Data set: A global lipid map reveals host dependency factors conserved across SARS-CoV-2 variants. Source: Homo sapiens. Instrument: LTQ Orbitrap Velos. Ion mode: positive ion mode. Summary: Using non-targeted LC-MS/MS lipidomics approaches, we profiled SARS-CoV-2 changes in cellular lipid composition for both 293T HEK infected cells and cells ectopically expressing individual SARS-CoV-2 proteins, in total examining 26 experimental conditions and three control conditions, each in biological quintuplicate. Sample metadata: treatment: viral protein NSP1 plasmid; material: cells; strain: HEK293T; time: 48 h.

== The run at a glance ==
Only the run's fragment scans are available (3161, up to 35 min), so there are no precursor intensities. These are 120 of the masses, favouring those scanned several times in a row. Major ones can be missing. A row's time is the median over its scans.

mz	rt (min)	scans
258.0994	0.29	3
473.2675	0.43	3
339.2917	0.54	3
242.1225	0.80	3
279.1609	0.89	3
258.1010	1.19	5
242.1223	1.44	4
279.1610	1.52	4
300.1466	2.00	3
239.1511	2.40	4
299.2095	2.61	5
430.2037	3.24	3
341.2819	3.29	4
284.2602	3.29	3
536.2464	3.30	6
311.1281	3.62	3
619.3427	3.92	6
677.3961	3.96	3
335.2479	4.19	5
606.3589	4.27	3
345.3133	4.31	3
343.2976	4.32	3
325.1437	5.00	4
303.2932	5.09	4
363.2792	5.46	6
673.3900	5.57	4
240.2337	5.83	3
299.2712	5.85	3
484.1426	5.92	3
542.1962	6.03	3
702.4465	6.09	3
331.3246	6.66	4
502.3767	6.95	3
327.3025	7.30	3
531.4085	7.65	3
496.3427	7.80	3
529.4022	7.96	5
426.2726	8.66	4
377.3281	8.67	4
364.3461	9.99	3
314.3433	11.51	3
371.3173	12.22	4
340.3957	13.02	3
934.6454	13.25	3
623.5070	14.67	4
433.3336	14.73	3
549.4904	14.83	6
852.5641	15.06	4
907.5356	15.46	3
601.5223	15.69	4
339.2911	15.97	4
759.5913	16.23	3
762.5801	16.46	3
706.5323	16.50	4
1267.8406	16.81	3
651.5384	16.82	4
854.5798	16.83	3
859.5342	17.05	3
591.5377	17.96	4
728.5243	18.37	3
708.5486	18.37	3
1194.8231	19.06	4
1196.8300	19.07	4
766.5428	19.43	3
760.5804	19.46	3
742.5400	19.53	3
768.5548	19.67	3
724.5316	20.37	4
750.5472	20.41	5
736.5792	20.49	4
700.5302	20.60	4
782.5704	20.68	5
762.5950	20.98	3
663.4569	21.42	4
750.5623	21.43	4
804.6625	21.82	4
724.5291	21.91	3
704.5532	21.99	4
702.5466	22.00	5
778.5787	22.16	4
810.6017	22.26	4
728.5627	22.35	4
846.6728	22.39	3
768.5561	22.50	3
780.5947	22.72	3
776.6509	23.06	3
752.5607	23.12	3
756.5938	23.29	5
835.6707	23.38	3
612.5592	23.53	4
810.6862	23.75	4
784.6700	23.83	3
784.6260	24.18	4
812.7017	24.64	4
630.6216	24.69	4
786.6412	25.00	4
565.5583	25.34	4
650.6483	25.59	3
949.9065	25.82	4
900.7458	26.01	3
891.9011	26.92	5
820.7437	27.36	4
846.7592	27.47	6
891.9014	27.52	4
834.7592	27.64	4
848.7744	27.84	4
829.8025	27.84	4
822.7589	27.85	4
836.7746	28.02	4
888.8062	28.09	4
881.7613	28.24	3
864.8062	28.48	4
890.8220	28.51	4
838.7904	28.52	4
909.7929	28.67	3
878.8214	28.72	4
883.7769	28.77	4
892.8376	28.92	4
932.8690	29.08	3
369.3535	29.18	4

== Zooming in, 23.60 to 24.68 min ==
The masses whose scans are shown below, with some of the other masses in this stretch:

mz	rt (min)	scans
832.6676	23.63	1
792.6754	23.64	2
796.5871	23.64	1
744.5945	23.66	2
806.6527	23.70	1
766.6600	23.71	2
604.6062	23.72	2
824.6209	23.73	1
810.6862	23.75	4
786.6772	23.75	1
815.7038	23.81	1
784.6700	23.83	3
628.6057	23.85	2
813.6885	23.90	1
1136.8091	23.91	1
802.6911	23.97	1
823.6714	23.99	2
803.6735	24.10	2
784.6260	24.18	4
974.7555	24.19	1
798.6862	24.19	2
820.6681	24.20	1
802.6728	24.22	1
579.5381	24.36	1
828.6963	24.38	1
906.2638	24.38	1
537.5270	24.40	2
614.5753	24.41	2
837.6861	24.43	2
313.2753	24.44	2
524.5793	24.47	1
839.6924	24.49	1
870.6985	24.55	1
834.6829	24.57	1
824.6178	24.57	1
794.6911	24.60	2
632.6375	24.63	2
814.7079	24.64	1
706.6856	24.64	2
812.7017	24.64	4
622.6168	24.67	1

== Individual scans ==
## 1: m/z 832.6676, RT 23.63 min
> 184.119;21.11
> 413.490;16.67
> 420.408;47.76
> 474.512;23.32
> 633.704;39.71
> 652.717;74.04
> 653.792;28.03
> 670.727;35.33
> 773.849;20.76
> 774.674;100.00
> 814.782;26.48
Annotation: Best ion formula, uncertain: C48H91NNaO8+. This ion alone may not settle the call.

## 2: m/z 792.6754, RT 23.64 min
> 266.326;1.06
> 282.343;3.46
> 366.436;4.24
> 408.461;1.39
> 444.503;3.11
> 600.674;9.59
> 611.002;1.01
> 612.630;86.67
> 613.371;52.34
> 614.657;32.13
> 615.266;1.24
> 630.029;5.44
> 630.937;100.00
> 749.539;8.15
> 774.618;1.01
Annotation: The ion is C48H90NO7+. This scan alone may not settle the call. Much of the strong signal is not assigned to this ion.

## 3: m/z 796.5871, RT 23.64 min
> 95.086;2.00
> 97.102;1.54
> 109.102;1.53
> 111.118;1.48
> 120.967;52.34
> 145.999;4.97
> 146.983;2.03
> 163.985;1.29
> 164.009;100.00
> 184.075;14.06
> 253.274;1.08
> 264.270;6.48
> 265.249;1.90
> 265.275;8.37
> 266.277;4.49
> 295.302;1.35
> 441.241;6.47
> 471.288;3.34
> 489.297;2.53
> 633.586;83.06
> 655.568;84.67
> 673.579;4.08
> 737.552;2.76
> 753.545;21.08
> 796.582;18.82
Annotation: Best ion formula, uncertain: C43H84NNaO8P+. Estimated probability 0.71. Likely class: Glycerophospholipids.
Annotated peaks:
  796.582 = precursor
  753.545 = C41H79NaO8P+
  673.579 = C41H78NaO5+
  655.568 = C41H76NaO4+
  633.586 = C41H77O4+
  441.241 = C21H39NaO6P+
  264.270 = C18H34N+
  164.009 = C2H8NNaO4P+
  145.999 = C2H6NNaO3P+

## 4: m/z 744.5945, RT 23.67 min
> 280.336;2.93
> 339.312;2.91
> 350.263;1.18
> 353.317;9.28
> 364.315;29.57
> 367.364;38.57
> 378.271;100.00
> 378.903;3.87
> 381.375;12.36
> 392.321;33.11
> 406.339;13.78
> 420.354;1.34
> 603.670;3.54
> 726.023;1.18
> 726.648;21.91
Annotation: Best ion formula, uncertain: C42H83NO7P+. This scan alone may not settle the call. Estimated probability 0.72.
Annotated peaks:
  381.375 = C25H49O2+

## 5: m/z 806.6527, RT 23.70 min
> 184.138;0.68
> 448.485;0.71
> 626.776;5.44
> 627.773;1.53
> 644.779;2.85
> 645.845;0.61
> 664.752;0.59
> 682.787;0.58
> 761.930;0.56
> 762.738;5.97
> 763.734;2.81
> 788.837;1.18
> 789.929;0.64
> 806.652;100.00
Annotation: Best ion formula, uncertain: C46H89NNaO8+. This ion alone may not settle the call.

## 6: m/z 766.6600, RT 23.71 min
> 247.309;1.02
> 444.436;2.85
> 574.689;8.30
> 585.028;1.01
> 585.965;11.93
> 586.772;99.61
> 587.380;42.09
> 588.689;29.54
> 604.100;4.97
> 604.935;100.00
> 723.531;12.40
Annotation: The ion is C46H88NO7+. This scan alone may not settle the call. Much of the strong signal is not assigned to this ion.

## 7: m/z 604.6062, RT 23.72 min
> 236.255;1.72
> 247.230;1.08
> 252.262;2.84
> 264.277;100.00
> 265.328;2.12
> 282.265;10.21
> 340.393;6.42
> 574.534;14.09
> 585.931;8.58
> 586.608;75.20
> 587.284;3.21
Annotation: Best ion formula, uncertain: C40H78NO2+. Much of the strong signal is not assigned to this ion.

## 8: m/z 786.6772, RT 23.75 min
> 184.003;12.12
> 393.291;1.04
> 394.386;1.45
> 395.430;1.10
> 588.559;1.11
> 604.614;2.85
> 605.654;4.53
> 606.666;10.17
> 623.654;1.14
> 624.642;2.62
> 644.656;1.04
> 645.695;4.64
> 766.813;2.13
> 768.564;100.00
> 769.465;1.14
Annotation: Best ion formula, uncertain: C46H90NO8+. What was isolated is the M+2 isotope of that ion.

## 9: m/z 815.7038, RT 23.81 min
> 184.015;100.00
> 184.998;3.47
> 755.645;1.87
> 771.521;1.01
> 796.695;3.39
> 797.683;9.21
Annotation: Best ion formula, uncertain: C47H96N2O6P+. Estimated probability 0.72.

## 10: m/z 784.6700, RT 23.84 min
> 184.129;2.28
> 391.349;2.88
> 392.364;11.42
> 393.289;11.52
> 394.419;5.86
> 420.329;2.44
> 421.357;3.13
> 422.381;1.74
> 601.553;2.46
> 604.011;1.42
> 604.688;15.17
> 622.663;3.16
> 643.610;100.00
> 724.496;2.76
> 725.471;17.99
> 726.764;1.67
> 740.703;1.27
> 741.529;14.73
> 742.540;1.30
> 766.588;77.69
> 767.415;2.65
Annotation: Best ion formula, uncertain: C46H90NO8+. This scan alone may not settle the call.

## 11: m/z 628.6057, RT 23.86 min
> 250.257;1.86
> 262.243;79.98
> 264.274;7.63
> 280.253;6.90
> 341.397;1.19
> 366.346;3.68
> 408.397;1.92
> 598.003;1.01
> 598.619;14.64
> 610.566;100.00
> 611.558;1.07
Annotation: The ion is C42H78NO2+. This scan alone may not settle the call.

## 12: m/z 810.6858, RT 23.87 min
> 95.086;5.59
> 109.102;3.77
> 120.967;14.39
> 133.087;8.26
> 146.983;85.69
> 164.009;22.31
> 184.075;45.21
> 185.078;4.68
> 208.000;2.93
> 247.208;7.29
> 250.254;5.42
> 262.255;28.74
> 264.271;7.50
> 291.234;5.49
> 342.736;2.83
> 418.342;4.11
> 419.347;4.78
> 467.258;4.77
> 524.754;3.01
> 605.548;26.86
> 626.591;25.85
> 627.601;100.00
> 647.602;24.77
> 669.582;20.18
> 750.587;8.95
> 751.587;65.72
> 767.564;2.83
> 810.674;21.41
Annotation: By mass alone: 133.087 C6H13O3+, 95.086 C7H11+. Formula: undetermined. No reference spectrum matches.

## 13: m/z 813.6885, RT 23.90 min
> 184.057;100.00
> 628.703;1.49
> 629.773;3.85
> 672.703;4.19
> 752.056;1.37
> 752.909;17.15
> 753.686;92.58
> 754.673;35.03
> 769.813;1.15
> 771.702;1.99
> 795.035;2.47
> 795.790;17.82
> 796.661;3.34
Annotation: Best ion formula, uncertain: C47H94N2O6P+. This scan alone may not settle the call. Much of the strong signal is not assigned to this ion.

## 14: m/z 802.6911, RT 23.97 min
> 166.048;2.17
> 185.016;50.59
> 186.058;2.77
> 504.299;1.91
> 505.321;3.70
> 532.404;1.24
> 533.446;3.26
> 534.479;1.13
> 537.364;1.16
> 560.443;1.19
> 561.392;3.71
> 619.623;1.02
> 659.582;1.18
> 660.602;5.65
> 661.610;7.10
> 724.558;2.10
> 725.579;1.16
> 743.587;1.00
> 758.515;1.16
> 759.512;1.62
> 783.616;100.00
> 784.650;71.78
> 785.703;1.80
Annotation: Best ion formula, uncertain: C46H94N2O6P+. What was isolated is the M+1 isotope of that ion.

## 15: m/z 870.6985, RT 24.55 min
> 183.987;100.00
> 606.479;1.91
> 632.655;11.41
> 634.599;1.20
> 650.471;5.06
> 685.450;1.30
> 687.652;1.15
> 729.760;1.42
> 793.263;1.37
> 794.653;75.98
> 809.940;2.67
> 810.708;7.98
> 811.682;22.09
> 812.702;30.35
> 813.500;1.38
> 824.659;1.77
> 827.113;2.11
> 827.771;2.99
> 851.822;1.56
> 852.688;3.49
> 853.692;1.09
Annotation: Best ion formula, uncertain: C50H97NO8P+.

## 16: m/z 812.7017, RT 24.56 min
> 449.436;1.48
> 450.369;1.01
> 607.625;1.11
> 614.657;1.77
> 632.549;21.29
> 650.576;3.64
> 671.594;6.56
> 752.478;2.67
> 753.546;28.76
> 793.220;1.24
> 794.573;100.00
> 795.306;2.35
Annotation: Best ion formula, uncertain: C48H94NO8+. Much of the strong signal is not assigned to this ion.

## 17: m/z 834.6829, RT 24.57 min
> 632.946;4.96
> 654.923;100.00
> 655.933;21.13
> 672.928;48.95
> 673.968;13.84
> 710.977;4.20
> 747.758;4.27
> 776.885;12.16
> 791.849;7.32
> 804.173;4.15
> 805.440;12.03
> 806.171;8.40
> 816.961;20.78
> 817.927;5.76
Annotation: The ion is C48H93NNaO8+. This ion alone may not settle the call.

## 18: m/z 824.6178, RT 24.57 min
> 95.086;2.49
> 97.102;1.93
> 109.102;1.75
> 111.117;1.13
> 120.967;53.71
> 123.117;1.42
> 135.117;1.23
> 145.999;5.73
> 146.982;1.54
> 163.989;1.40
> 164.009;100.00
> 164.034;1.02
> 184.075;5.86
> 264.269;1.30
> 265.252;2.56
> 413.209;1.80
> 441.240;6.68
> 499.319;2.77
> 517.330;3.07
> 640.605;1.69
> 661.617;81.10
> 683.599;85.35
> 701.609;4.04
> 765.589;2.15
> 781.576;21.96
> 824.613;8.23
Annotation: The ion is C45H88NNaO8P+. Estimated probability 0.97.
Annotated peaks:
  824.613 = precursor
  781.576 = C43H83NaO8P+
  701.609 = C43H82NaO5+
  683.599 = C43H80NaO4+
  661.617 = C43H81O4+
  441.240 = C21H39NaO6P+
  164.009 = C2H8NNaO4P+
  145.999 = C2H6NNaO3P+

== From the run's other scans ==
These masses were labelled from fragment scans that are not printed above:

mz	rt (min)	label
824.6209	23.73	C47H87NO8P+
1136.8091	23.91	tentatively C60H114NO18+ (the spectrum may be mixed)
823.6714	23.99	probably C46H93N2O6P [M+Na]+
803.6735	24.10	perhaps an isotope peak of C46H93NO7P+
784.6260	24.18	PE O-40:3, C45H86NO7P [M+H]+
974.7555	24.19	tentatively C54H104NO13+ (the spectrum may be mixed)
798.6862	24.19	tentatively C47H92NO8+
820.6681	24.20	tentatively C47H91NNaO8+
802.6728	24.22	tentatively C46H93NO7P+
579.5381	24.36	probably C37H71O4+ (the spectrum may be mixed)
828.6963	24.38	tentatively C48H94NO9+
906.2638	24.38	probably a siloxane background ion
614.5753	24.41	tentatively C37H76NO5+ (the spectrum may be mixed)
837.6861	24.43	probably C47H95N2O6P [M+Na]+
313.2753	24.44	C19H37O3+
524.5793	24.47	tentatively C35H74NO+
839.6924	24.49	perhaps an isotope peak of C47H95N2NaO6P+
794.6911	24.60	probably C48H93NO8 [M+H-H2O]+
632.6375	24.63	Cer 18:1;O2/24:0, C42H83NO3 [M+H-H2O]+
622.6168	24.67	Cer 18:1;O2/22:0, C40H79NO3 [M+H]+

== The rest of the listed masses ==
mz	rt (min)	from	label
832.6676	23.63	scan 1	tentatively C48H91NNaO8+
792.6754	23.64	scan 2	probably C48H90NO7+ (the spectrum may be mixed)
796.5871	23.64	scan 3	tentatively C43H84NNaO8P+
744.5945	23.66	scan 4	tentatively C42H83NO7P+
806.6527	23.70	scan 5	tentatively C46H89NNaO8+
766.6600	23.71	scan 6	probably C46H88NO7+ (the spectrum may be mixed)
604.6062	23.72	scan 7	tentatively C40H78NO2+ (the spectrum may be mixed)
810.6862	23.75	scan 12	unknown
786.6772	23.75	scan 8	perhaps an isotope peak of C46H90NO8+
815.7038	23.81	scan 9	tentatively C47H96N2O6P+
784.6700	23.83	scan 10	tentatively C46H90NO8+
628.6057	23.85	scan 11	probably C42H78NO2+
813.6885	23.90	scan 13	tentatively C47H94N2O6P+ (the spectrum may be mixed)
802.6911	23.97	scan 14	perhaps an isotope peak of C46H94N2O6P+
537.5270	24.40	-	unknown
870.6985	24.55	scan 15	tentatively C50H97NO8P+
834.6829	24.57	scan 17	probably C48H93NNaO8+
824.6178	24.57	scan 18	C45H88NNaO8P+
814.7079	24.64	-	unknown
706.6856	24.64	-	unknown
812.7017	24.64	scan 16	tentatively C48H94NO8+ (the spectrum may be mixed)